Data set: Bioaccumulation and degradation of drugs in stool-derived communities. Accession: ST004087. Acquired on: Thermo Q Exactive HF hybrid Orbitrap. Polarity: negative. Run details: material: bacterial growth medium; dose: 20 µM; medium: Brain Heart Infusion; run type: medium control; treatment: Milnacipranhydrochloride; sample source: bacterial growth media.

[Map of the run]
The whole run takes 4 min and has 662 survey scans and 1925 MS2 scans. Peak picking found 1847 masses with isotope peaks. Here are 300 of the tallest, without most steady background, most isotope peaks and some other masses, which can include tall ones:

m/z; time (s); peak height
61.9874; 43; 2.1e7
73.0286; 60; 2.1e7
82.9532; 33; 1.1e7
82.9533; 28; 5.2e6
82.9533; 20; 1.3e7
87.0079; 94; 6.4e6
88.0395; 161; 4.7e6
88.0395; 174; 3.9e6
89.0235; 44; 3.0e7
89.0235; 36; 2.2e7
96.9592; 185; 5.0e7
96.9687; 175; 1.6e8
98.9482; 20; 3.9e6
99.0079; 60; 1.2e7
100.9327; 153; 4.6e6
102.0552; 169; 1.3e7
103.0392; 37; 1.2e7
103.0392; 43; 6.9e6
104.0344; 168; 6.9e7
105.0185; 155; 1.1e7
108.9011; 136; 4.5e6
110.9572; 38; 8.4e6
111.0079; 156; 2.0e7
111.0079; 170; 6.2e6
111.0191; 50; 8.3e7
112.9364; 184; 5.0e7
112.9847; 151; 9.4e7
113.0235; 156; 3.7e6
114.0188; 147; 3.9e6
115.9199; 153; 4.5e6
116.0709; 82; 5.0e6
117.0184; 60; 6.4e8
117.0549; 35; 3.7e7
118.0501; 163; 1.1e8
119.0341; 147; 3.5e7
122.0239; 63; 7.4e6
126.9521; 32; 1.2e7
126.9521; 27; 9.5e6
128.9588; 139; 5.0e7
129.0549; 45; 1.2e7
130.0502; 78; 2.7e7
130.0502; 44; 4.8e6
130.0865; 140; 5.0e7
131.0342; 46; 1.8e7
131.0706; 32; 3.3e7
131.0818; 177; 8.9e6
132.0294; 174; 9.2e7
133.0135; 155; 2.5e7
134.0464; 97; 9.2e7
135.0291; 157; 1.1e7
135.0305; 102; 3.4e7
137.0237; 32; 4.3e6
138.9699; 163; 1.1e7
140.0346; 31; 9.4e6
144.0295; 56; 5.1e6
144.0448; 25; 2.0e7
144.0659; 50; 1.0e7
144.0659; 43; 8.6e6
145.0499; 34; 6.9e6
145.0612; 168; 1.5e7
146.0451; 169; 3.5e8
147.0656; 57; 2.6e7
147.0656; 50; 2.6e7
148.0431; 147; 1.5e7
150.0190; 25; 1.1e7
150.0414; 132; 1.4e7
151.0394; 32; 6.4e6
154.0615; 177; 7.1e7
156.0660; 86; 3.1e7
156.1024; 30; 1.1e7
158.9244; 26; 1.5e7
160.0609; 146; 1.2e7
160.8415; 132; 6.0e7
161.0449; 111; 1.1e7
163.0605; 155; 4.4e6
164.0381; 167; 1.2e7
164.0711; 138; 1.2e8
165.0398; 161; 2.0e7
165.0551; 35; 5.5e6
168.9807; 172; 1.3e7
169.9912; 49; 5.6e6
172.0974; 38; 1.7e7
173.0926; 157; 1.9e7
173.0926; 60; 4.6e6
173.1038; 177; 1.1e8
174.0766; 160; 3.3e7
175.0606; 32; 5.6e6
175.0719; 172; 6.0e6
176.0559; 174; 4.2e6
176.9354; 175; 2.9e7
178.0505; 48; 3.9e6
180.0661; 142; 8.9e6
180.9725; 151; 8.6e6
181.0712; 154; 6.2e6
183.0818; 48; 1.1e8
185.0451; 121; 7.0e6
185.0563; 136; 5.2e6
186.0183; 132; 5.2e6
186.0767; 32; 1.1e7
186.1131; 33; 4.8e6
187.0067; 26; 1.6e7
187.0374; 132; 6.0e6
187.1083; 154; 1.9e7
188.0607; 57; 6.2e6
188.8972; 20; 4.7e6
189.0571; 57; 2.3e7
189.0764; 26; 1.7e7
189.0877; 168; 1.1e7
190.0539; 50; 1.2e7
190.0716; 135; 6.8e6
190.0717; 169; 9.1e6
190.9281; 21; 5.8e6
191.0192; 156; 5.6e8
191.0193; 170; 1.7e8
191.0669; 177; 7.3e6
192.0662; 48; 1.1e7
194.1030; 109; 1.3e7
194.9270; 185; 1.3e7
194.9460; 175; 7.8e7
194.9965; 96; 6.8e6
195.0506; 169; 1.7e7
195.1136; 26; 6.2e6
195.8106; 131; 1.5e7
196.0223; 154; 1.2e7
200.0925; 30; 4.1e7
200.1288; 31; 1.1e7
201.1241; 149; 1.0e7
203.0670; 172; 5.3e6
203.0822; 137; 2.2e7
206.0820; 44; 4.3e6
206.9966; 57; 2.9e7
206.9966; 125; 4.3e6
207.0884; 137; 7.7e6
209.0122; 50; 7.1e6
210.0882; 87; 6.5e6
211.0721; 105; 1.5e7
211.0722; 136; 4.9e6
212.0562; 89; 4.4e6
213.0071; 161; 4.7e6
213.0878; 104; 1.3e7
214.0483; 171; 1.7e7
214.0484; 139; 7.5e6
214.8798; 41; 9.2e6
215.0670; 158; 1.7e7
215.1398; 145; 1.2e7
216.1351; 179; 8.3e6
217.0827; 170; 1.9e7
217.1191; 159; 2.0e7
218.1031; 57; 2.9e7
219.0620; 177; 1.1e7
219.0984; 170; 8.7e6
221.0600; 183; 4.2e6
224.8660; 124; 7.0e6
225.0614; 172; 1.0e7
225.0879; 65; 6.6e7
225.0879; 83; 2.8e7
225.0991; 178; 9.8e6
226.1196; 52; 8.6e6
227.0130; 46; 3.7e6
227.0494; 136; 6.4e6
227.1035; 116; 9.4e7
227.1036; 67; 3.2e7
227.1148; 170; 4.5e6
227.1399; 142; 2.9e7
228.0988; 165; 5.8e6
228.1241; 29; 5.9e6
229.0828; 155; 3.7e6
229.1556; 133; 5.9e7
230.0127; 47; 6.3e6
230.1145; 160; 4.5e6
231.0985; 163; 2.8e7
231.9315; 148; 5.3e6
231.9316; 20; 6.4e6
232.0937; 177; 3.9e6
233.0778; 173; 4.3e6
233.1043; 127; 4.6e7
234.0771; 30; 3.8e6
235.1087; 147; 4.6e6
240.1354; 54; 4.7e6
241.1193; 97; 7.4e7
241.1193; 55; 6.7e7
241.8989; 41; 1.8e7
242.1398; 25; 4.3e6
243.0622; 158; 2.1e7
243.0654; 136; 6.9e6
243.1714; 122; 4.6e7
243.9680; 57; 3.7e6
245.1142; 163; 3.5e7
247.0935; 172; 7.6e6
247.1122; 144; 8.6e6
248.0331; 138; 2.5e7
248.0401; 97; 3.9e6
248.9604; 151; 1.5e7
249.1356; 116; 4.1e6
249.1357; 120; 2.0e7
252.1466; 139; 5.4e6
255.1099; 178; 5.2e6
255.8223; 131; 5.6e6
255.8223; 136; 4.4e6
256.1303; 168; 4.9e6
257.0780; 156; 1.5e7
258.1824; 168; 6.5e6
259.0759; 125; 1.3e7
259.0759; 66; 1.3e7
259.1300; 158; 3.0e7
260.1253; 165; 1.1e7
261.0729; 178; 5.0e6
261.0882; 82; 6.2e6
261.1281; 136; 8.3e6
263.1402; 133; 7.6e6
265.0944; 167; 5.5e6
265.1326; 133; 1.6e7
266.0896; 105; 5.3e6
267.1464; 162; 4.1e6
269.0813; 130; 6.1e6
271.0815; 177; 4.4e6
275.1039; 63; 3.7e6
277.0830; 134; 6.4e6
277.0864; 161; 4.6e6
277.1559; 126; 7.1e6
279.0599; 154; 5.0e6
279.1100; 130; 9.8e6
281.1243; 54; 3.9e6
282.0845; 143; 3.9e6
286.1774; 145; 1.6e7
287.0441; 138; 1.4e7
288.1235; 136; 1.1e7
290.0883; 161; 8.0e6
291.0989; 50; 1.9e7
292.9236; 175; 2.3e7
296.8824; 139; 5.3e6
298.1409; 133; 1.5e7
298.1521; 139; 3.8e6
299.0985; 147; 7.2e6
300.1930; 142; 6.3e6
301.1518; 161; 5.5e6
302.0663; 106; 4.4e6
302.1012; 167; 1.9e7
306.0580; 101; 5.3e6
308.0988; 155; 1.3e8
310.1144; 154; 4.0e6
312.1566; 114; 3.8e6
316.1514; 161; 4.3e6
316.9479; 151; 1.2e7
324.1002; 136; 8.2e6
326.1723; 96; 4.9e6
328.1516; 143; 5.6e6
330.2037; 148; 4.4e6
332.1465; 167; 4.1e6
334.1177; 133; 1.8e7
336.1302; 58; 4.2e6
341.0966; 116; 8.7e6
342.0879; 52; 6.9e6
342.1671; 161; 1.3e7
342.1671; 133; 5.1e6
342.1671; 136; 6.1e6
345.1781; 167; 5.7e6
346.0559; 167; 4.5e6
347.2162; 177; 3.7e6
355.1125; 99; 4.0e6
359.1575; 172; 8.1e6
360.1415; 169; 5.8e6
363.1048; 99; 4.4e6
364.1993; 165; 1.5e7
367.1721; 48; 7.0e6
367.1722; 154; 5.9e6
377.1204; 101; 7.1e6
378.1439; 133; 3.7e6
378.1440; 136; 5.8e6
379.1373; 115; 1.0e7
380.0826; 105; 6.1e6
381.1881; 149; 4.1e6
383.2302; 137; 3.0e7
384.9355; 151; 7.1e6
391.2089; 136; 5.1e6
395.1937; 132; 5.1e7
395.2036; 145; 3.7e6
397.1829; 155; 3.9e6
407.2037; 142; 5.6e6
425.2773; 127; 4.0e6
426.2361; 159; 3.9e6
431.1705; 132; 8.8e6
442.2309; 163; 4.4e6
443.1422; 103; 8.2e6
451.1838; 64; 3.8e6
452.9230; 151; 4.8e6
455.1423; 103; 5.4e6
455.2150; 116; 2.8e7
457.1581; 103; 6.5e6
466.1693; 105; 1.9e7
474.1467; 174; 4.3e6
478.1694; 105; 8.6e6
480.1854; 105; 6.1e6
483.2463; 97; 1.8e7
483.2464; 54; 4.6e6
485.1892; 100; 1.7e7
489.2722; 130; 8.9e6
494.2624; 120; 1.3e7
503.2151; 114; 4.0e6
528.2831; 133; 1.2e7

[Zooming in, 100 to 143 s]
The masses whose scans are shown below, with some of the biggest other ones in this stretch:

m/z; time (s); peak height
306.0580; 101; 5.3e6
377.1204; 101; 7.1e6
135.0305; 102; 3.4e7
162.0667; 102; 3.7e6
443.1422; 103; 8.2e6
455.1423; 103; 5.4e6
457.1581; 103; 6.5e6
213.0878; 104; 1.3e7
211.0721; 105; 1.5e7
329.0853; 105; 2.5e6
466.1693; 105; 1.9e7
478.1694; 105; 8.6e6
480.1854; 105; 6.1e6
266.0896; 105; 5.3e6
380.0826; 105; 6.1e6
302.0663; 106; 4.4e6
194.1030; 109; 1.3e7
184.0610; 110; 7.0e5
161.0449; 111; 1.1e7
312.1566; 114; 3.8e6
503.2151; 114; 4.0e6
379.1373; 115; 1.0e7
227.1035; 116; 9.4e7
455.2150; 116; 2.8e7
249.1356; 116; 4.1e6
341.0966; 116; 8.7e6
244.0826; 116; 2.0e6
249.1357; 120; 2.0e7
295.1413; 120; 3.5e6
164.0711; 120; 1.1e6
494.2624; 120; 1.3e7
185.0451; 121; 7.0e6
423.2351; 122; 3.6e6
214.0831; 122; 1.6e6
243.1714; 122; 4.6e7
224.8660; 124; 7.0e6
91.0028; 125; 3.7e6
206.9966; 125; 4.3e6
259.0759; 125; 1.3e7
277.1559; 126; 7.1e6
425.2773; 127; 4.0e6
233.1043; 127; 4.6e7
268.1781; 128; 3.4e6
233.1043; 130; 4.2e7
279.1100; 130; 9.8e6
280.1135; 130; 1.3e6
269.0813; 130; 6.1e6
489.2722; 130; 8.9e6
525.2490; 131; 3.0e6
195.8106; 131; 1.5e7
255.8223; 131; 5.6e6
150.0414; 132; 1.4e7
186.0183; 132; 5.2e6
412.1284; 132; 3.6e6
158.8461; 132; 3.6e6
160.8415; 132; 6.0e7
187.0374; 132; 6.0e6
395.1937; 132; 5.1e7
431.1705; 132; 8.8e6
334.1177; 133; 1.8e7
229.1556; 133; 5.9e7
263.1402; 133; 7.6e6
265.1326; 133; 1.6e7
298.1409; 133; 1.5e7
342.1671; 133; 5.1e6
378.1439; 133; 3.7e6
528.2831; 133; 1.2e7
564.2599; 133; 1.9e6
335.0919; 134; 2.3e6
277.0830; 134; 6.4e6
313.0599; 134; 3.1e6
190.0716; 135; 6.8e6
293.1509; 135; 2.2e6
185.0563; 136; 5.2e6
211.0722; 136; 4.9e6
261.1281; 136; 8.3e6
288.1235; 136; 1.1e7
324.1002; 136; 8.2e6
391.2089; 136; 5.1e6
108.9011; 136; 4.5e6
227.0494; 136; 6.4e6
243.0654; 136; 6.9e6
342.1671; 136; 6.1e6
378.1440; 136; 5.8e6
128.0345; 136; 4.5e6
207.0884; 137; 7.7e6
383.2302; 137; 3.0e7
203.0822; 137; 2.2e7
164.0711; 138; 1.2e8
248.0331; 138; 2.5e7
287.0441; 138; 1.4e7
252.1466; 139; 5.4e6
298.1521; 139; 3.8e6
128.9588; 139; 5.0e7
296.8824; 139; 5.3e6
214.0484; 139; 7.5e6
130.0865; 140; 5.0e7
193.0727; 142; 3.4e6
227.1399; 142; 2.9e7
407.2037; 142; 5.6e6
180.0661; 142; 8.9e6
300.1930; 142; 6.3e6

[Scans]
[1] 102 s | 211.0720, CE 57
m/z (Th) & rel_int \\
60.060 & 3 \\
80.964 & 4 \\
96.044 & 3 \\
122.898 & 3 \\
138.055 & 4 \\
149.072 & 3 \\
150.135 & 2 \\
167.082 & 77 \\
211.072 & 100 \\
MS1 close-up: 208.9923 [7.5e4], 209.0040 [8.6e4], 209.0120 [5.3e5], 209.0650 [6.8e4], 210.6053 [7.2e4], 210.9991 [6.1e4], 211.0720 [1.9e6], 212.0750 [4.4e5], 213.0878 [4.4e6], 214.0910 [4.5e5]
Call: C9H11N2O4-; most likely C9H12N2O4 as [M-H]-. No structure assigned. Estimated probability 0.98.
Peak formulas, by exact mass:
- 138.055 C7H8NO2- (loss of C2H3NO2)
- 149.072 C8H9N2O- (loss of CH2O3)
- 167.082 C8H11N2O2- (loss of CO2)
- 211.072 C9H11N2O4- precursor

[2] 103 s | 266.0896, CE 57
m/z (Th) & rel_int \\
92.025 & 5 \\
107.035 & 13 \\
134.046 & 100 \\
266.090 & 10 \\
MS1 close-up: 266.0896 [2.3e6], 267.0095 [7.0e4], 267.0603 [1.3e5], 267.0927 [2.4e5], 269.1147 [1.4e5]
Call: Likely Adenosine, Nc1ncnc2c1ncn2C1OC(CO)C(O)C1O (C10H13N5O4, [M-H]-). Estimated probability 0.78.
Structure candidates for C10H13N5O4 [M-H]-, most likely first:
- Adenosine, Nc1ncnc2c1ncn2C1OC(CO)C(O)C1O: 0.78
- not listed: 0.22
Peak formulas, by exact mass:
- 92.025 C4H2N3-
- 134.046 C5H4N5- deprotonated adenine
- 266.090 C10H12N5O4- precursor

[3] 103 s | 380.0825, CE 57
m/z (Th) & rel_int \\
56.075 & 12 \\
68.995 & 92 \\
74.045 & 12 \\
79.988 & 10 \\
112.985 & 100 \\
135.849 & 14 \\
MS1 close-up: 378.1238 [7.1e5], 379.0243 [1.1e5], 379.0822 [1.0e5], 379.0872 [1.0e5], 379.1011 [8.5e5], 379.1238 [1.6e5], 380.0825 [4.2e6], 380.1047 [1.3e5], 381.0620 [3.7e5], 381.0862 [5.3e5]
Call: Comes out with scan 2, and together they fit one molecule, C10H13N5O4, as [M-H]- there and [M+CF3COO]- here. Likely Adenosine, Nc1ncnc2c1ncn2C1OC(CO)C(O)C1O (C10H13N5O4, [M+CF3COO]-). This ion alone may not settle the call. Estimated probability 0.73.
Peak formulas, by exact mass:
- 68.995 CF3-
- 112.985 C2F3O2-

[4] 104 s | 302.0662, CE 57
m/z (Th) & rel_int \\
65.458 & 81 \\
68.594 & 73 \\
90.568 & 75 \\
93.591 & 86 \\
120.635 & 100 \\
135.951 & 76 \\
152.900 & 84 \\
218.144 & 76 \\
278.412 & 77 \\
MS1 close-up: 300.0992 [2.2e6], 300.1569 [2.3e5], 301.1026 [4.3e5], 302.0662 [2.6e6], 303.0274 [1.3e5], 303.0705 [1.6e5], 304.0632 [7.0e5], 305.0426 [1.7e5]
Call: Appears at about the same time as scan 2, and together they fit one molecule, C10H13N5O4, as [M-H]- there and [M+Cl]- here. The ion is then C10H13ClN5O4-.

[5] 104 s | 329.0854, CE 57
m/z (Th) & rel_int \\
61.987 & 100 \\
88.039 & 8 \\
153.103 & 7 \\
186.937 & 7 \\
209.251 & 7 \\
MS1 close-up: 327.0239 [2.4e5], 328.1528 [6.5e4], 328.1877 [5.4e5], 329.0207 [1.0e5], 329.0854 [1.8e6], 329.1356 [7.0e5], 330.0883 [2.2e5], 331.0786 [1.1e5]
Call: Appears at about the same time as scan 2, and together they fit one molecule, C10H13N5O4, as [M-H]- there and [M+NO3]- here. From this scan alone: Low-mass fragments fit 88.039 C3H6NO2-. Ranked ion formulas (unconfirmed): C8H18N4O8P- 0.18.

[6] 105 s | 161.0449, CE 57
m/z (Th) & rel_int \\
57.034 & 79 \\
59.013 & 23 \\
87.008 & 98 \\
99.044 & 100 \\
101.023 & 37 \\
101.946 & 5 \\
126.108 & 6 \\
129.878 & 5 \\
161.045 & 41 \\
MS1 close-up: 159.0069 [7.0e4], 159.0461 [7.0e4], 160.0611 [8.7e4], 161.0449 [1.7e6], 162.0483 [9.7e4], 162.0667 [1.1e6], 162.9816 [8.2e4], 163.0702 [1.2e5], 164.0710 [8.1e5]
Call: Ion formula C6H9O5-; adduct and structure open. Estimated probability 1.00.
Peak formulas, by exact mass:
- 57.034 C3H5O-
- 59.013 C2H3O2-
- 87.008 C3H3O3- (loss of C3H6O2)
- 99.044 C5H7O2- (loss of CH2O3)
- 101.023 C4H5O3- (loss of C2H4O2)
- 161.045 C6H9O5- precursor

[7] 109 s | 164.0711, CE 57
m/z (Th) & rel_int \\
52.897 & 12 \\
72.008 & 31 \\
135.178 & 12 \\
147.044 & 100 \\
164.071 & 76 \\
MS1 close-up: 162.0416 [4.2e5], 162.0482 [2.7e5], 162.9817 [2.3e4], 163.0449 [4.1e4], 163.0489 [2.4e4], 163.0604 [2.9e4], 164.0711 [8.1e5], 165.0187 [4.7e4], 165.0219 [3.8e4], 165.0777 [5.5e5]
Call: C9H10NO2-; most likely C9H11NO2 as [M-H]-. No structure assigned. Estimated probability 0.97.
Structure candidates for C9H11NO2 [M-H]-, most likely first:
- Phenylalanine, NC(Cc1ccccc1)C(=O)O: 0.41
- not listed: 0.59
Peak formulas, by exact mass:
- 72.008 C2H2NO2- (loss of C7H8)
- 147.044 C9H7O2- (loss of NH3)
- 164.071 C9H10NO2- precursor

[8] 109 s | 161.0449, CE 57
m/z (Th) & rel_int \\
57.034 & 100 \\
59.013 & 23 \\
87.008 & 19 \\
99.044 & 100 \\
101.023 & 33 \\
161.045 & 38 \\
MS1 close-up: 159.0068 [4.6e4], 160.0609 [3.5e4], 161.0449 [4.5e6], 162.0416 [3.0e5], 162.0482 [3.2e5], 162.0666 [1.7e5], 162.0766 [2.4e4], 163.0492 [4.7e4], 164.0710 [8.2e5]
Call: Ion formula C6H9O5-; adduct and structure open. Estimated probability 1.00. Likely class: Fatty Acyls.
Peak formulas, by exact mass:
- 57.034 C3H5O-
- 59.013 C2H3O2-
- 87.008 C3H3O3- (loss of C3H6O2)
- 99.044 C5H7O2- (loss of CH2O3)
- 101.023 C4H5O3- (loss of C2H4O2)
- 161.045 C6H9O5- precursor

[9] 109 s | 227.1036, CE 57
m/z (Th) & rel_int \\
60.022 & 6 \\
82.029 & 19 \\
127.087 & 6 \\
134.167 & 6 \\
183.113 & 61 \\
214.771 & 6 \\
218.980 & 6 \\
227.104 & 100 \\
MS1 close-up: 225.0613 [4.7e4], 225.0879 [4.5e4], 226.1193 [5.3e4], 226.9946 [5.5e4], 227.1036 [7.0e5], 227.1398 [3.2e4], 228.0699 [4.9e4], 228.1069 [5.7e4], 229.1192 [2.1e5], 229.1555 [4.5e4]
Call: Ion formula C10H15N2O4-; adduct and structure open. Estimated probability 1.00. Likely class: Carboxylic acids and derivatives.
Peak formulas, by exact mass:
- 82.029 C4H4NO-
- 127.087 C6H11N2O-
- 183.113 C9H15N2O2- (loss of CO2)
- 227.104 C10H15N2O4- precursor

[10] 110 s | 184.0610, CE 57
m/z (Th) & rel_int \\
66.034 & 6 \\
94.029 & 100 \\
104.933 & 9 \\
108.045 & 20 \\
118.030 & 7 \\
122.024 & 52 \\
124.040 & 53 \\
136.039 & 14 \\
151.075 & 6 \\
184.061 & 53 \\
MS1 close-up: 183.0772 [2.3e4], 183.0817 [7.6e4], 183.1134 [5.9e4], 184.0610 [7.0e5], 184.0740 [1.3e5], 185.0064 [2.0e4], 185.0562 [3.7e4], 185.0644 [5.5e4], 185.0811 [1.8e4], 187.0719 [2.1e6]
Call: Ion formula C8H10NO4-; adduct and structure open. Estimated probability 1.00.
Peak formulas, by exact mass:
- 66.034 C4H4N-
- 94.029 C5H4NO- (loss of C3H6O3)
- 108.045 C6H6NO- (loss of C2H4O3)
- 118.030 C7H4NO-
- 122.024 C6H4NO2- (loss of C2H6O2)
- 124.040 C6H6NO2- (loss of C2H4O2)
- 136.039 C7H6NO2- (loss of CH4O2)
- 184.061 C8H10NO4- precursor

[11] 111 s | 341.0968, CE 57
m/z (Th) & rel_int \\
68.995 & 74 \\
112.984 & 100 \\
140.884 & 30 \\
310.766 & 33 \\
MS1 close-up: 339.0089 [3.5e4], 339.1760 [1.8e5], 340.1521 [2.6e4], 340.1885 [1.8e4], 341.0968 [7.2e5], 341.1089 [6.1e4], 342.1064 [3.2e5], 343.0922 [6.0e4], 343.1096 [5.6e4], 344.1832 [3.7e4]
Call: Appears at about the same time as scan 9, and the two masses fit one molecule, C10H16N2O4, as [M-H]- there and [M+CF3COO]- here. The ion is then C12H16F3N2O6-.
Peak formulas, by exact mass:
- 68.995 CF3-
- 112.984 C2F3O2-

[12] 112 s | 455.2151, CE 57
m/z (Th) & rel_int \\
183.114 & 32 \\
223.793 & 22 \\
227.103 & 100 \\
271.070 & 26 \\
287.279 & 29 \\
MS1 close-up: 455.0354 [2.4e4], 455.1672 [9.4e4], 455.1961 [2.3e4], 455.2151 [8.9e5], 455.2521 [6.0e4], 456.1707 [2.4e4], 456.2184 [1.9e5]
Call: Elutes with scan 9, and the two masses fit one molecule, C10H16N2O4, as [M-H]- there and [2M-H]- here. That would make the ion C20H31N4O8-.
Peak formulas, by exact mass:
- 183.114 C9H15N2O2-
- 227.103 C10H15N2O4-

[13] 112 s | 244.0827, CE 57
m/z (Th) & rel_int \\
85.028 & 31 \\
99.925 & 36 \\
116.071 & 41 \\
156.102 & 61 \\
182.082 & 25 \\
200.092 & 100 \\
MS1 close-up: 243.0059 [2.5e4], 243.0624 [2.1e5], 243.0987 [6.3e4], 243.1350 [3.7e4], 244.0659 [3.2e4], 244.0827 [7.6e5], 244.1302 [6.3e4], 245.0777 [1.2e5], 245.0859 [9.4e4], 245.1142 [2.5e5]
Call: C10H14NO6-; most likely C10H15NO6 as [M-H]-. No structure assigned. Estimated probability 0.98. Likely class: Carboxylic acids and derivatives.
Peak formulas, by exact mass:
- 85.028 C4H5O2-
- 116.071 C5H10NO2-
- 156.102 C8H14NO2- (loss of C2O4)
- 182.082 C9H12NO3- (loss of CH2O3)
- 200.092 C9H14NO4- (loss of CO2)

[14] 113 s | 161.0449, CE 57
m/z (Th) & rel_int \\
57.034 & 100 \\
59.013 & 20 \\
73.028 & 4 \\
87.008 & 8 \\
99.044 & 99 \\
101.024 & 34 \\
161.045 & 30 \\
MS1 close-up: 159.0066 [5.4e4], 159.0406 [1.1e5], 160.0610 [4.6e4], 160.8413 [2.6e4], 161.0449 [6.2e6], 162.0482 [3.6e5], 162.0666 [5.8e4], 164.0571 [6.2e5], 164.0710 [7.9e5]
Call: Ion formula C6H9O5-; adduct and structure open. Estimated probability 1.00. Likely class: Fatty Acyls.
Peak formulas, by exact mass:
- 57.034 C3H5O-
- 59.013 C2H3O2-
- 87.008 C3H3O3- (loss of C3H6O2)
- 99.044 C5H7O2- (loss of CH2O3)
- 101.024 C4H5O3- (loss of C2H4O2)
- 161.045 C6H9O5- precursor

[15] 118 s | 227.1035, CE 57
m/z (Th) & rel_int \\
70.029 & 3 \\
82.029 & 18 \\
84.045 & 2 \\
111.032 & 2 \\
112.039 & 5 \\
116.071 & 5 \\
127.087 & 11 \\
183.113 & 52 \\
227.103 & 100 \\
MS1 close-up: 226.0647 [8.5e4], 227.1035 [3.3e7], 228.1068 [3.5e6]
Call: Ion formula C10H15N2O4-; adduct and structure open. Estimated probability 1.00. Likely class: Carboxylic acids and derivatives.
Peak formulas, by exact mass:
- 70.029 C3H4NO-
- 82.029 C4H4NO-
- 112.039 C5H6NO2-
- 116.071 C5H10NO2-
- 127.087 C6H11N2O-
- 183.113 C9H15N2O2- (loss of CO2)
- 227.103 C10H15N2O4- precursor

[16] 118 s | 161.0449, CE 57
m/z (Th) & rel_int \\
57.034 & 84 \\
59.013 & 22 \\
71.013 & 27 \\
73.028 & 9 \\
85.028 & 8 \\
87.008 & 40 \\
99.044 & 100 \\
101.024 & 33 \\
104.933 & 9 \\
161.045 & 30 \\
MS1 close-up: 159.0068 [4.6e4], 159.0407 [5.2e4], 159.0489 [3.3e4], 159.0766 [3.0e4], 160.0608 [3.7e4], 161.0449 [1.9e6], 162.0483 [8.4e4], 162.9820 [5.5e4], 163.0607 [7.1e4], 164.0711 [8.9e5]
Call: Neutral formula C6H10O5 ([M-H]-); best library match Meglutol, SMILES CC(O)(CC(=O)O)CC(=O)O. Compound class: Fatty Acyls.
Peak formulas, by exact mass:
- 57.034 C3H5O-
- 59.013 C2H3O2- acetate or sugar cross-ring ion
- 73.028 C3H5O2- (loss of C3H4O3)
- 99.044 C5H7O2- (loss of CH2O3)
- 101.024 C4H5O3- (piece *C(C)(O)CC(=O)O)
- 161.045 C6H9O5- precursor

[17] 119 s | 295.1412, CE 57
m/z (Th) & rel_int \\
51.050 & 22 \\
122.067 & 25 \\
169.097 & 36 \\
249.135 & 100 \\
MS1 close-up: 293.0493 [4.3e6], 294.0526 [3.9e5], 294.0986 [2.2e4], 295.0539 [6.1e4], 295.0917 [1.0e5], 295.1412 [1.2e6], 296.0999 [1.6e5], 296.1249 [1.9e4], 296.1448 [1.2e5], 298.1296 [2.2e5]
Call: Ion formula C13H19N4O4-; adduct and structure open. Estimated probability 0.98. Likely class: Carboxylic acids and derivatives. This ion alone may not settle the call.
Peak formulas, by exact mass:
- 169.097 C8H13N2O2-
- 249.135 C12H17N4O2- (loss of CH2O2)

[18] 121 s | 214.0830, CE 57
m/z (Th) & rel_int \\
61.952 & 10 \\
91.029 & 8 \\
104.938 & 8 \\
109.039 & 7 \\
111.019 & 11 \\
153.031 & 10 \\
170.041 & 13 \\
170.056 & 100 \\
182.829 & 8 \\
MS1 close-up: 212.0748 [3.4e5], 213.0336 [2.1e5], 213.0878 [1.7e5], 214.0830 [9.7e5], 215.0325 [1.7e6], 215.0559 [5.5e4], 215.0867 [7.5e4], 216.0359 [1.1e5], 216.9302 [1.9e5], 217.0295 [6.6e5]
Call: C8H12N3O4-; most likely C8H13N3O4 as [M-H]-. No structure assigned. Estimated probability 0.96.
Peak formulas, by exact mass:
- 91.029 C5H3N2-
- 109.039 C5H5N2O-
- 111.019 C4H3N2O2-
- 153.031 C6H5N2O3- (loss of C2H7NO)
- 170.056 C6H8N3O3- (loss of C2H4O)

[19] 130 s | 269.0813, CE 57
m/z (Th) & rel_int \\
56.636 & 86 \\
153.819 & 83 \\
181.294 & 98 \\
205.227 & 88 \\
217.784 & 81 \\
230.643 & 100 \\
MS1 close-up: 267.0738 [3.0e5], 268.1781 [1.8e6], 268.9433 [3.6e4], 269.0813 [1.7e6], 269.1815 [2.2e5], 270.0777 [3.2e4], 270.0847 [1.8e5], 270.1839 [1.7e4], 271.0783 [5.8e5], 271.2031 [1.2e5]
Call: Ion formula C11H14ClN4O2-; adduct and structure open. This ion alone may not settle the call. Some main peaks are unassigned, so the spectrum may be mixed.

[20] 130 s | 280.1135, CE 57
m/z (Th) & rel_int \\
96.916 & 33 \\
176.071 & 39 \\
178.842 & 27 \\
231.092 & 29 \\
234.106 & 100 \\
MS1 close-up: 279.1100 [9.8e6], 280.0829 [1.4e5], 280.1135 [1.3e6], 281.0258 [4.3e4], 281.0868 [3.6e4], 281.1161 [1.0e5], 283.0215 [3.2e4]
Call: Ion formula C12H15N4O4-; adduct and structure open. What was isolated is the M+1 isotope of that ion.

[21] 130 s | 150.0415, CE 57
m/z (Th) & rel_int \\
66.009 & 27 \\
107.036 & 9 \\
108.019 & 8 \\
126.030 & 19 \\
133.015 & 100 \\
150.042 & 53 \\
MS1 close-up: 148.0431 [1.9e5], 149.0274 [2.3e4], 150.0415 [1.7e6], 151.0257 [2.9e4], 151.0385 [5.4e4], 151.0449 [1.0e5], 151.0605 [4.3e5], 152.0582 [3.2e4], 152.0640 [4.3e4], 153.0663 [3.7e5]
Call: C5H5N5O, seen as [M-H]-. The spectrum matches guanine, Nc1nc2nc[nH]c2c(=O)[nH]1 (MSI level 2). Compound class: Organoheterocyclic compounds / Imidazopyrimidines.
Peak formulas, by exact mass:
- 107.036 C4H3N4- (loss of HNCO)
- 108.019 C4H2N3O- (loss of CH2N2)
- 150.042 C5H4N5O- precursor

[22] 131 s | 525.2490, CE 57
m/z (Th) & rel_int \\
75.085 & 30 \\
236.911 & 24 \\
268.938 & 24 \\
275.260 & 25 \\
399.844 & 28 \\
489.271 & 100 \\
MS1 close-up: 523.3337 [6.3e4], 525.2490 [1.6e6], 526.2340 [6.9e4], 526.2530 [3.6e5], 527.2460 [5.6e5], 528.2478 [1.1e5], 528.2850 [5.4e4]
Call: C25H38ClN4O6-; most likely C25H38N4O6 as [M+Cl]-. No structure assigned. This ion alone may not settle the call. Estimated probability 0.74.
Peak formulas, by exact mass:
- 489.271 C25H37N4O6- (loss of HCl)

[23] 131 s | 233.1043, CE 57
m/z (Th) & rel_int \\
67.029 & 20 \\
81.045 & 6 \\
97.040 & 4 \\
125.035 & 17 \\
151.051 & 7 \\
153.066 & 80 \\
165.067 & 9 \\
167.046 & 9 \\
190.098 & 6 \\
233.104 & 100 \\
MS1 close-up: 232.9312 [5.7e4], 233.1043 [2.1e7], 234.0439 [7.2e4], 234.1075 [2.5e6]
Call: Elutes with scan 19, and together they fit one molecule, C11H14N4O2, as [M+Cl]- there and [M-H]- here. [M-H]-, C11H14N4O2, C(c1cnc[nH]1)C1NC(=O)C2CCCN2C1=O, Cyclo(his-pro) [level 2]. Belongs to Carboxylic acids and derivatives.
Peak formulas, by exact mass:
- 67.029 C3H3N2-
- 81.045 C4H5N2- (piece *Cc1cnc[nH]1)
- 97.040 C4H5N2O-
- 125.035 C5H5N2O2-
- 151.051 C7H7N2O2- (piece *C1NC(=O)C2CCCN2C1=O)
- 153.066 C7H9N2O2- (piece *C1NC(=O)C2CCCN2C1=O)
- 165.067 C8H9N2O2- (piece *CC1NC(=O)C2CCCN2C1=O)
- 190.098 C10H12N3O- (loss of HNCO)
- 233.104 C11H13N4O2- precursor

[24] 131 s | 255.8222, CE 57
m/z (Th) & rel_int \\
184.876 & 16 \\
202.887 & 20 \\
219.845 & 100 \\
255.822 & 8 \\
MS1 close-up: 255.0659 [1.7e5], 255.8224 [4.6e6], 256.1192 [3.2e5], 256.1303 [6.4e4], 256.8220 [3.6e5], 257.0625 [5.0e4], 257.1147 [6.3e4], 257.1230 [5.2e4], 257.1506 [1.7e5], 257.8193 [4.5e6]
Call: Reads as inorganic or metal-containing ion. Estimated probability 0.80.

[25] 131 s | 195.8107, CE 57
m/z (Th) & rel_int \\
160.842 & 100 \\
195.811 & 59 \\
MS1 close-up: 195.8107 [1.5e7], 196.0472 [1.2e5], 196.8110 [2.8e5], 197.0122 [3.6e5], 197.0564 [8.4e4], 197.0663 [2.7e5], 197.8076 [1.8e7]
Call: Reads as inorganic or metal-containing ion. Estimated probability 0.80.

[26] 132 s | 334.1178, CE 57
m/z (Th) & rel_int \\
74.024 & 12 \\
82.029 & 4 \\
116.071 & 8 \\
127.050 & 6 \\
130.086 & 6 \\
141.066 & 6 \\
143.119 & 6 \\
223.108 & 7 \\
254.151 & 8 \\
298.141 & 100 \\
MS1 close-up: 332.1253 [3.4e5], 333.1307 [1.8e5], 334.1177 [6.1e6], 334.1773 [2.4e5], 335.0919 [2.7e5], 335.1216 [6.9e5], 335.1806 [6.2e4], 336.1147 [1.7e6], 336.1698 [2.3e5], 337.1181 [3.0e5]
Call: C13H21ClN3O5-; most likely C13H21N3O5 as [M+Cl]-. No structure assigned. Estimated probability 0.79.
Structure candidates for C13H21N3O5 [M+Cl]-, most likely first:
- CC(C)CC(NC(=O)C1CCC(=O)N1)C(=O)NCC(=O)O (in silico): 0.14
- CCC(C)C(NC(=O)C1CCC(=O)N1)C(=O)NCC(=O)O (in silico): 0.05
- not listed: 0.81
Peak formulas, by exact mass:
- 74.024 C2H4NO2-
- 116.071 C5H10NO2-
- 127.050 C5H7N2O2-
- 130.086 C6H12NO2-
- 141.066 C6H9N2O2-
- 143.119 C7H15N2O-
- 254.151 C12H20N3O3- (loss of CHClO2)
- 298.141 C13H20N3O5- (loss of HCl)

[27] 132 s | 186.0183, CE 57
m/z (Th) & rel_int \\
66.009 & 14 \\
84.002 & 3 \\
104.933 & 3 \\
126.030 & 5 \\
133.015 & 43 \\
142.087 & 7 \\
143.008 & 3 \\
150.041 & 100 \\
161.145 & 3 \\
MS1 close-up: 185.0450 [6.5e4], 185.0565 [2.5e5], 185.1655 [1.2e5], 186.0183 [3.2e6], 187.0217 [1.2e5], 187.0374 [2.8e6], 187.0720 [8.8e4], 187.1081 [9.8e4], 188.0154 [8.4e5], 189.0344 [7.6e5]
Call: Comes out with scan 21, and together they fit one molecule, C5H5N5O, as [M-H]- there and [M+Cl]- here. Likely guanine, Nc1nc(O)c2[nH]cnc2n1 (C5H5N5O, [M+Cl]-). Estimated probability 0.86.
Structure candidates for C5H5N5O [M+Cl]-, most likely first:
- guanine, Nc1nc(O)c2[nH]cnc2n1: 0.86
- not listed: 0.14
Peak formulas, by exact mass:
- 150.041 C5H4N5O- (loss of HCl)

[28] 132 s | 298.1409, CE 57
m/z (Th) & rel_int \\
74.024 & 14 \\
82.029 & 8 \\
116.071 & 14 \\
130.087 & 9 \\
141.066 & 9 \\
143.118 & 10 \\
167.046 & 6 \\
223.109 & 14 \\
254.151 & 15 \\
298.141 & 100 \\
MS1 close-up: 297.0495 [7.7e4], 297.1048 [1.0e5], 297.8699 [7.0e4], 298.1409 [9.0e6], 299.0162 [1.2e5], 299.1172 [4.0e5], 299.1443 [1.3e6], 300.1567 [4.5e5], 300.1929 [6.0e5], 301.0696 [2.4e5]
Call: Comes out with scan 26, and together they fit one molecule, C13H21N3O5, as [M+Cl]- there and [M-H]- here. The ion is then C13H20N3O5-.
Peak formulas, by exact mass:
- 74.024 C2H4NO2-
- 82.029 C4H4NO-
- 116.071 C5H10NO2-
- 130.087 C6H12NO2-
- 141.066 C6H9N2O2-
- 143.118 C7H15N2O-
- 167.046 C7H7N2O3-
- 223.109 C11H15N2O3- (loss of C2H5NO2)
- 254.151 C12H20N3O3- (loss of CO2)
- 298.141 C13H20N3O5- precursor

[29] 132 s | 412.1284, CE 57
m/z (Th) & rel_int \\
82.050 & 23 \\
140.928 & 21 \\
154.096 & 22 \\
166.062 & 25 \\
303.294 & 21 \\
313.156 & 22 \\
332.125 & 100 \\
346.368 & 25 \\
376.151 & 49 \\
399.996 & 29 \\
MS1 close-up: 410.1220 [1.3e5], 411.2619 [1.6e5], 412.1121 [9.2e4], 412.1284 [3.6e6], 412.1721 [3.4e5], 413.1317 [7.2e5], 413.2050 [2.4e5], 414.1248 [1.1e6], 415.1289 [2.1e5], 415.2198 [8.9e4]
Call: Neutral losses: HCl to 376.151. Ranked ion formulas (unconfirmed): C18H23ClN3O6- 0.11.

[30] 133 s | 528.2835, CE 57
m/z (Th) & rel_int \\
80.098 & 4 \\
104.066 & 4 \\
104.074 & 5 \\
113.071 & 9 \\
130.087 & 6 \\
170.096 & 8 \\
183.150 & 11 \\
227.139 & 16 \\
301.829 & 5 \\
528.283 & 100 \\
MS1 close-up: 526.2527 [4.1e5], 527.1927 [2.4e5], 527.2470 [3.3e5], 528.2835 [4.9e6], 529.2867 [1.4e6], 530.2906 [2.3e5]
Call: C27H38N5O6-; most likely C27H39N5O6 as [M-H]-. No structure assigned. Estimated probability 0.93. Likely class: Polypeptides. This scan alone may not settle the call.
Structure candidates for C27H39N5O6 [M-H]-, most likely first:
- CC(C)CC(NC(=O)C1CCCN1C(=O)C(Cc1ccccc1)NC(=O)C1CCCN1C(=O)CN)C(=O)O: 0.15
- CCC(C)C(NC(=O)C1CCCN1C(=O)C(Cc1ccccc1)NC(=O)C1CCCN1C(=O)CN)C(=O)O: 0.08
- not listed: 0.77
Peak formulas, by exact mass:
- 113.071 C5H9N2O-
- 130.087 C6H12NO2-
- 170.096 C12H12N-
- 183.150 C10H19N2O-
- 227.139 C11H19N2O3-
- 528.283 C27H38N5O6- precursor

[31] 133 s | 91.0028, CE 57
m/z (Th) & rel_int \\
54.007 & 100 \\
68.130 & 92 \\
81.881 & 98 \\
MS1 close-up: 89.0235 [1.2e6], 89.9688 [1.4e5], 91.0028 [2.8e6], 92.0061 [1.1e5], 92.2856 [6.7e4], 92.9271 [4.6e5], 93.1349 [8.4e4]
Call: Reads as inorganic or metal-containing ion. This scan alone may not settle the call. Estimated probability 0.76.

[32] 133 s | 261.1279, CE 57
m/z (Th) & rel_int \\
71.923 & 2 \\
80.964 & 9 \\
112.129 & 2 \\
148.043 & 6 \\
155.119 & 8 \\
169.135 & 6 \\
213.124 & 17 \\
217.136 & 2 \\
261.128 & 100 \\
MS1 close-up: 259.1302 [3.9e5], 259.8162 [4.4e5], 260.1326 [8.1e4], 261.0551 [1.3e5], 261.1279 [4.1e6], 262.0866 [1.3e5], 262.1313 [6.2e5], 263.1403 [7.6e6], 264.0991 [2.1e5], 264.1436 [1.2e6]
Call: Tentatively Leu-met, CSCCC(NC(=O)C(N)CC(C)C)C(=O)O or a related isomer (C11H22N2O3S, [M-H]-). Estimated probability 0.54. Likely class: Carboxylic acids and derivatives.
Structure candidates for C11H22N2O3S [M-H]-, most likely first:
- H-Ile-Met-OH, CCC(C)C(N)C(=O)NC(CCSC)C(=O)O: 0.18
- Leu-met, CSCCC(NC(=O)C(N)CC(C)C)C(=O)O: 0.18
- not listed: 0.64
Peak formulas, by exact mass:
- 80.964 HO3S-
- 148.043 C5H10NO2S-
- 155.119 C8H15N2O-
- 169.135 C9H17N2O- (loss of C2H4O2S)
- 213.124 C10H17N2O3- (loss of CH4S)
- 217.136 C10H21N2OS- (loss of CO2)
- 261.128 C11H21N2O3S- precursor

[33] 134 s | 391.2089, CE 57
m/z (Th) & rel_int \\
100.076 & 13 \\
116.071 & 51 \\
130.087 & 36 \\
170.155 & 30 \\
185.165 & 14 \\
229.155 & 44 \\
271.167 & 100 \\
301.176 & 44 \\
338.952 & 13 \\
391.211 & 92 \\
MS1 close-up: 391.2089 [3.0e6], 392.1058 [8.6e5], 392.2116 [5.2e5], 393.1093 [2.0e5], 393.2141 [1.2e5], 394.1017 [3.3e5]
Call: Neutral losses: C6H10O5 to 229.155. Low-mass fragments fit 116.071 C5H10NO2-. Ranked ion formulas (unconfirmed): C17H31N2O8- 0.41.

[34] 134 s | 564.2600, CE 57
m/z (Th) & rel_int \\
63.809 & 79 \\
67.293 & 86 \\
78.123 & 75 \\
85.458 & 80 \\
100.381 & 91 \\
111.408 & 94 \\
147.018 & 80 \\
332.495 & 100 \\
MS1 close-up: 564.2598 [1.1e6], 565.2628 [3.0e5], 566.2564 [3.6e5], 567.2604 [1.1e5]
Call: Comes out with scan 30, and together they fit one molecule, C27H39N5O6, as [M-H]- there and [M+Cl]- here. That would make the ion C27H39ClN5O6-.

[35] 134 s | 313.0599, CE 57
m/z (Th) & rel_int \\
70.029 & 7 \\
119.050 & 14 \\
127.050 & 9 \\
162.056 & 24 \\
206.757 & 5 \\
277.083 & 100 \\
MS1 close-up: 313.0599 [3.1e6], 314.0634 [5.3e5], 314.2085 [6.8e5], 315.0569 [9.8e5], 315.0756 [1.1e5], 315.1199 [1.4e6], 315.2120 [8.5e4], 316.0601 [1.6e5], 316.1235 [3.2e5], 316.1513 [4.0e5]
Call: C13H14ClN2O5-; most likely C13H14N2O5 as [M+Cl]-. No structure assigned. Estimated probability 0.84. Likely class: Carboxylic acids and derivatives. This ion alone may not settle the call.
Peak formulas, by exact mass:
- 70.029 C3H4NO-
- 119.050 C8H7O-
- 127.050 C5H7N2O2-
- 162.056 C9H8NO2-
- 277.083 C13H13N2O5- (loss of HCl)

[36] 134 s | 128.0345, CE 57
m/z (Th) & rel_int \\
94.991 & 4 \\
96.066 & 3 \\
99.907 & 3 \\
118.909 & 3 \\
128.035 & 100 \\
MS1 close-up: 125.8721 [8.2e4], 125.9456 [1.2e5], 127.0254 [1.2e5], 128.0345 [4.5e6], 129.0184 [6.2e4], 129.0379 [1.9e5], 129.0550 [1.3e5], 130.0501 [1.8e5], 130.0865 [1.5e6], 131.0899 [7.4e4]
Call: Ion formula probably C5H6NO3-.

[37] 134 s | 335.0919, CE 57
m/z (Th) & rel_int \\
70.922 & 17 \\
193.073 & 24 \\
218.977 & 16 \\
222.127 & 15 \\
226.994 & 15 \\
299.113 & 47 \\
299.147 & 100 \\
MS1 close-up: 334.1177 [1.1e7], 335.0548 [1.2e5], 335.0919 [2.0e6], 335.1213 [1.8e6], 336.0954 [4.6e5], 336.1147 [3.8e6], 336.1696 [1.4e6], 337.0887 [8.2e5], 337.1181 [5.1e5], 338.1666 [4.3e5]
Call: Ion formula probably C15H16ClN4O3-. Some main peaks are unassigned, so the spectrum may be mixed.

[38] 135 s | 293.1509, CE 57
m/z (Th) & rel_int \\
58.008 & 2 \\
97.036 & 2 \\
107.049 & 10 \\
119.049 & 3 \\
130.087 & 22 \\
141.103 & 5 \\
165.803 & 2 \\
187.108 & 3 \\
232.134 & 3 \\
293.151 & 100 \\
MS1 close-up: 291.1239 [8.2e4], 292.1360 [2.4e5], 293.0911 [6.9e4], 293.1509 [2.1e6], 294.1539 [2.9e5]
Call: Tentatively H-Tyr-Leu-OH, CC(C)CC(NC(=O)C(N)Cc1ccc(O)cc1)C(=O)O or a related isomer (C15H22N2O4, [M-H]-). Estimated probability 0.54. Likely class: Carboxylic acids and derivatives.
Peak formulas, by exact mass:
- 107.049 C7H7O-
- 119.049 C8H7O-
- 130.087 C6H12NO2-
- 141.103 C7H13N2O-
- 187.108 C8H15N2O3-
- 232.134 C14H18NO2- (loss of CH3NO2)
- 293.151 C15H21N2O4- precursor

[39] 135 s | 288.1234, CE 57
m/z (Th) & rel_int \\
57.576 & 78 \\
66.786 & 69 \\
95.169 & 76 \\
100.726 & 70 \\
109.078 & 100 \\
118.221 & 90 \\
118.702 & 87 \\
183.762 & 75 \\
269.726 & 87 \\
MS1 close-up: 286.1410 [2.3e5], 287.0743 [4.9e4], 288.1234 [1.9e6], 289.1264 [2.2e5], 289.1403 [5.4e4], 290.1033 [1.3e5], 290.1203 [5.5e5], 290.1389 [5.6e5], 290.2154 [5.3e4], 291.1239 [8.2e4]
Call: Ion formula C11H19ClN5O2-; adduct and structure open. This ion alone may not settle the call. Some main peaks are unassigned, so the spectrum may be mixed.

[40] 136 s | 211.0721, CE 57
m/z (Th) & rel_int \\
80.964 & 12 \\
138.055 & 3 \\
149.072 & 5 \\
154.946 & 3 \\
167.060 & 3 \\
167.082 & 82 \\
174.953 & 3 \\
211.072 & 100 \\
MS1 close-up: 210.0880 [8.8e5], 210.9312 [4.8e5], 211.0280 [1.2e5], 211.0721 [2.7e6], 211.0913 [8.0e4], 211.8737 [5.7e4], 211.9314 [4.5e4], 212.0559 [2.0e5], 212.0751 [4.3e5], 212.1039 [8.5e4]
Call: C9H11N2O4-; most likely C9H12N2O4 as [M-H]-. No structure assigned. This scan alone may not settle the call. Estimated probability 0.92.
Peak formulas, by exact mass:
- 138.055 C7H8NO2- (loss of C2H3NO2)
- 149.072 C8H9N2O- (loss of CH2O3)
- 167.082 C8H11N2O2- (loss of CO2)
- 211.072 C9H11N2O4- precursor

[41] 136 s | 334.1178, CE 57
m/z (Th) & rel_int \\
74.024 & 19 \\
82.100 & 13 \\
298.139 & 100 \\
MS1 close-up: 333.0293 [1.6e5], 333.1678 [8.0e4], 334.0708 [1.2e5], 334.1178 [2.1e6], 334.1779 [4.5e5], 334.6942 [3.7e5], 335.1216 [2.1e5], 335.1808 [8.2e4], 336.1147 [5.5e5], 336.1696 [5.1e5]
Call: C13H21ClN3O5-; most likely C13H21N3O5 as [M+Cl]-. No structure assigned. This ion alone may not settle the call. Estimated probability 0.83.
Peak formulas, by exact mass:
- 74.024 C2H4NO2-
- 298.139 C13H20N3O5- (loss of HCl)

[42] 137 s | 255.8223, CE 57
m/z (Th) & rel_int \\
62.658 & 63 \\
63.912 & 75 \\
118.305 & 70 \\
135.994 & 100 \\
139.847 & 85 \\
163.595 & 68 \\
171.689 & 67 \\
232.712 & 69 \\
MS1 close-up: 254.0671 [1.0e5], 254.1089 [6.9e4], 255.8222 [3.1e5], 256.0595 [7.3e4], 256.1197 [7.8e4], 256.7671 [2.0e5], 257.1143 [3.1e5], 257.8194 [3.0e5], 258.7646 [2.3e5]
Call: Reads as inorganic or metal-containing ion. This scan alone may not settle the call. Estimated probability 0.78.

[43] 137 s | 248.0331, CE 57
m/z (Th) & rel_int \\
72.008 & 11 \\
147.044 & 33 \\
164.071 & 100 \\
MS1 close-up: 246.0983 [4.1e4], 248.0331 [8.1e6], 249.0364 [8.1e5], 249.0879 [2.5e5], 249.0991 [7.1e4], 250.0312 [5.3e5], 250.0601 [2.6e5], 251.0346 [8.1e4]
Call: Low-mass fragments fit 72.008 C2H2NO2-. Ranked ion formulas (unconfirmed): C9H11ClNO5- 0.28.

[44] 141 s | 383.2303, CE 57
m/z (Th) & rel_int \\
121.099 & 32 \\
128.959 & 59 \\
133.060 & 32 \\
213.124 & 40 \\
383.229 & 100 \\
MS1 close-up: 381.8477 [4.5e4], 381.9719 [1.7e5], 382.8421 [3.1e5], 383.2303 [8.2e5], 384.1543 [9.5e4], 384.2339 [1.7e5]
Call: Ion formula C18H31N4O5-; adduct and structure open. This scan alone may not settle the call.

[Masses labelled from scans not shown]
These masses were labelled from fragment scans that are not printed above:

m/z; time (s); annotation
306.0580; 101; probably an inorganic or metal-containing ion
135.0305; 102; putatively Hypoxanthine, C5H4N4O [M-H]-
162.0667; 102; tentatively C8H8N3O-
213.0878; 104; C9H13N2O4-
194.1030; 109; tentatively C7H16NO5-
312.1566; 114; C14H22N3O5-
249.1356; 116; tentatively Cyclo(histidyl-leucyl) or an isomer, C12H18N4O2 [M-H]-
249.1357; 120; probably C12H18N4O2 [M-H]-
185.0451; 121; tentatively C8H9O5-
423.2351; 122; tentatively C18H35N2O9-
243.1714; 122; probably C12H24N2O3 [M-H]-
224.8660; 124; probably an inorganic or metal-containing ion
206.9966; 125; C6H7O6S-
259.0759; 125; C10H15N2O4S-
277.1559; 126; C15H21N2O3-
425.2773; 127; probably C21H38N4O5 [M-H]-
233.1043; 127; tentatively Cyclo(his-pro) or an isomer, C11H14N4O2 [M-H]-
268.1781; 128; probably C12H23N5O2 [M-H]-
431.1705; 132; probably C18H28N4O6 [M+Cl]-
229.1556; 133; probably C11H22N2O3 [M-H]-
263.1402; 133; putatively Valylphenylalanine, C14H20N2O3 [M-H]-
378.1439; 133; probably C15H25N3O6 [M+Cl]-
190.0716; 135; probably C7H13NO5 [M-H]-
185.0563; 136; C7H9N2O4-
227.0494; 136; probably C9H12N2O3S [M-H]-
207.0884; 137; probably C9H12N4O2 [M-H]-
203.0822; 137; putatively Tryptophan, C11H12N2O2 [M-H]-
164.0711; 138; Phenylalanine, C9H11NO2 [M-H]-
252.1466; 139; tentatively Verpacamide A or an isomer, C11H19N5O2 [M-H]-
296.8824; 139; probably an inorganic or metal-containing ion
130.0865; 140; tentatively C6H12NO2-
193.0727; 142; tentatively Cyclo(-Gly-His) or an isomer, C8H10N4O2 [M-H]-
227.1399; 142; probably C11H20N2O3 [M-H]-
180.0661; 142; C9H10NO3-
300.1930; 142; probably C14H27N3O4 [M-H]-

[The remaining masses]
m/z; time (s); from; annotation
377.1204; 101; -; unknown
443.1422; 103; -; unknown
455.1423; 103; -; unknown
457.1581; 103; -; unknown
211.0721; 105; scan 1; probably C9H12N2O4 [M-H]-
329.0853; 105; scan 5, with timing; probably [M+NO3]- of the molecule that gives 380.0826 (likely Adenosine)
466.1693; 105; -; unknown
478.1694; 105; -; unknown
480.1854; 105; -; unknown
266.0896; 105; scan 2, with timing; probably [M-H]- of the molecule that gives 380.0826 (likely Adenosine)
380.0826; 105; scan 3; likely Adenosine, C10H13N5O4 [M+CF3COO]-
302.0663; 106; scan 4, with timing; probably [M+Cl]- of the molecule that gives 380.0826 (likely Adenosine)
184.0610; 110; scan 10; C8H10NO4-
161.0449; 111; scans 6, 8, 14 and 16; putatively Meglutol, C6H10O5 [M-H]-
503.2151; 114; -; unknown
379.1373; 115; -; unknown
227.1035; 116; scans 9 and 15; C10H15N2O4-, which with 341.0966 and 455.2150 fits [M-H]- of C10H16N2O4
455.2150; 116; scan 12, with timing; probably [2M-H]- of the molecule that gives 227.1035 (C10H16N2O4)
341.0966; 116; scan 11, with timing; probably [M+CF3COO]- of the molecule that gives 227.1035 (C10H16N2O4)
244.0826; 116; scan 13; probably C10H15NO6 [M-H]-
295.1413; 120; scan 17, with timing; probably [M+HCOO]- of the molecule that gives 249.1357 (C12H18N4O2)
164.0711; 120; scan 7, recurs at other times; probably C9H11NO2 [M-H]- (perhaps background, or a peak's tail)
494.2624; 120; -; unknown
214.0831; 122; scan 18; probably C8H13N3O4 [M-H]-
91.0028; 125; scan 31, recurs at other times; probably an inorganic or metal-containing ion (perhaps background, or a peak's tail)
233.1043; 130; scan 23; putatively Cyclo(his-pro), C11H14N4O2 [M-H]-
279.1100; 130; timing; probably [M+HCOO]- of the molecule that gives 233.1043 (putatively Cyclo(his-pro))
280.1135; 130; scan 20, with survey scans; probably an isotope peak of 279.1100
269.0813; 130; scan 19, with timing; probably [M+Cl]- of the molecule that gives 233.1043 (putatively Cyclo(his-pro))
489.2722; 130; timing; probably [M-H]- of the molecule that gives 525.2490 (C25H38N4O6)
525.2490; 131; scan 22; probably C25H38N4O6 [M+Cl]-
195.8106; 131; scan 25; probably an inorganic or metal-containing ion
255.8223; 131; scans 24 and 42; probably an inorganic or metal-containing ion
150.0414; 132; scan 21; putatively guanine, C5H5N5O [M-H]-
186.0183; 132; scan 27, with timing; probably [M+Cl]- of the molecule that gives 150.0414 (putatively guanine)
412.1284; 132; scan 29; unknown
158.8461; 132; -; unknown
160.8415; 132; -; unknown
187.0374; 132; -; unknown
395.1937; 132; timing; probably [M-H]- of the molecule that gives 431.1705 (C18H28N4O6)
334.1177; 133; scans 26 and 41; probably C13H21N3O5 [M+Cl]-
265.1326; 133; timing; probably [M+Cl]- of the molecule that gives 229.1556 (C11H22N2O3)
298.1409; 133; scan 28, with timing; probably [M-H]- of the molecule that gives 334.1177 (C13H21N3O5)
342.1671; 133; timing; probably [M-H]- of the molecule that gives 378.1439 (C15H25N3O6)
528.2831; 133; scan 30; probably C27H39N5O6 [M-H]-
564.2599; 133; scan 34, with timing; probably [M+Cl]- of the molecule that gives 528.2831 (C27H39N5O6)
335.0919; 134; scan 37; tentatively C15H16ClN4O3- (the spectrum may be mixed)
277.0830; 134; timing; probably [M-H]- of the molecule that gives 313.0599 (C13H14N2O5)
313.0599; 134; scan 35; probably C13H14N2O5 [M+Cl]-
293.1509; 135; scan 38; tentatively H-Tyr-Leu-OH or an isomer, C15H22N2O4 [M-H]-
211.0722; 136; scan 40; probably C9H12N2O4 [M-H]-
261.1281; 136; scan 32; tentatively Leu-met or an isomer, C11H22N2O3S [M-H]-
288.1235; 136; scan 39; probably C11H19ClN5O2- (the spectrum may be mixed)
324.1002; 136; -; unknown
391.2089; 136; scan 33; unknown
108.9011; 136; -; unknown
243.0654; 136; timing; probably [M+Cl]- of the molecule that gives 207.0884 (C9H12N4O2)
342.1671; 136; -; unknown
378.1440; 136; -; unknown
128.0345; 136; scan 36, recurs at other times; tentatively C5H6NO3- (perhaps background, or a peak's tail)
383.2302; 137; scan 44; probably C18H31N4O5-
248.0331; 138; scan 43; unknown
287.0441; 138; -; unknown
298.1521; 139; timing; probably [M+HCOO]- of the molecule that gives 252.1466 (tentatively Verpacamide A or an isomer)
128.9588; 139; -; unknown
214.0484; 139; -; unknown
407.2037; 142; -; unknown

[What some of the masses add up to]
- At 105 s, 4 masses probably come from one molecule, likely Adenosine (C10H13N5O4): 380.0826 [M+CF3COO]-, 266.0896 [M-H]-, 302.0663 [M+Cl]- and 329.0853 [M+NO3]-.
- At 116 s, 3 masses probably come from one molecule, C10H16N2O4: 227.1035 [M-H]-, 341.0966 [M+CF3COO]- and 455.2150 [2M-H]-.
- At 120 s, 2 masses probably come from one molecule, C12H18N4O2: 249.1357 [M-H]- and 295.1413 [M+HCOO]-.
- At 130 s, 3 masses probably come from one molecule, putatively Cyclo(his-pro) (C11H14N4O2): 233.1043 [M-H]-, 279.1100 [M+HCOO]- and 269.0813 [M+Cl]-.
- At 131 s, 2 masses probably come from one molecule, C25H38N4O6: 525.2490 [M+Cl]- and 489.2722 [M-H]-.
- At 132 s, 2 masses probably come from one molecule, putatively guanine (C5H5N5O): 150.0414 [M-H]- and 186.0183 [M+Cl]-.
- At 132 s, 2 masses probably come from one molecule, C18H28N4O6: 431.1705 [M+Cl]- and 395.1937 [M-H]-.
- At 133 s, 2 masses probably come from one molecule, C13H21N3O5: 334.1177 [M+Cl]- and 298.1409 [M-H]-.
- At 133 s, 2 masses probably come from one molecule, C27H39N5O6: 528.2831 [M-H]- and 564.2599 [M+Cl]-.
- At 133 s, 2 masses probably come from one molecule, C11H22N2O3: 229.1556 [M-H]- and 265.1326 [M+Cl]-.
- At 133 s, 2 masses probably come from one molecule, C15H25N3O6: 378.1439 [M+Cl]- and 342.1671 [M-H]-.
- At 134 s, 2 masses probably come from one molecule, C13H14N2O5: 313.0599 [M+Cl]- and 277.0830 [M-H]-.
- At 137 s, 2 masses probably come from one molecule, C9H12N4O2: 207.0884 [M-H]- and 243.0654 [M+Cl]-.
- At 139 s, 2 masses probably come from one molecule, tentatively Verpacamide A or an isomer (C11H19N5O2): 252.1466 [M-H]- and 298.1521 [M+HCOO]-.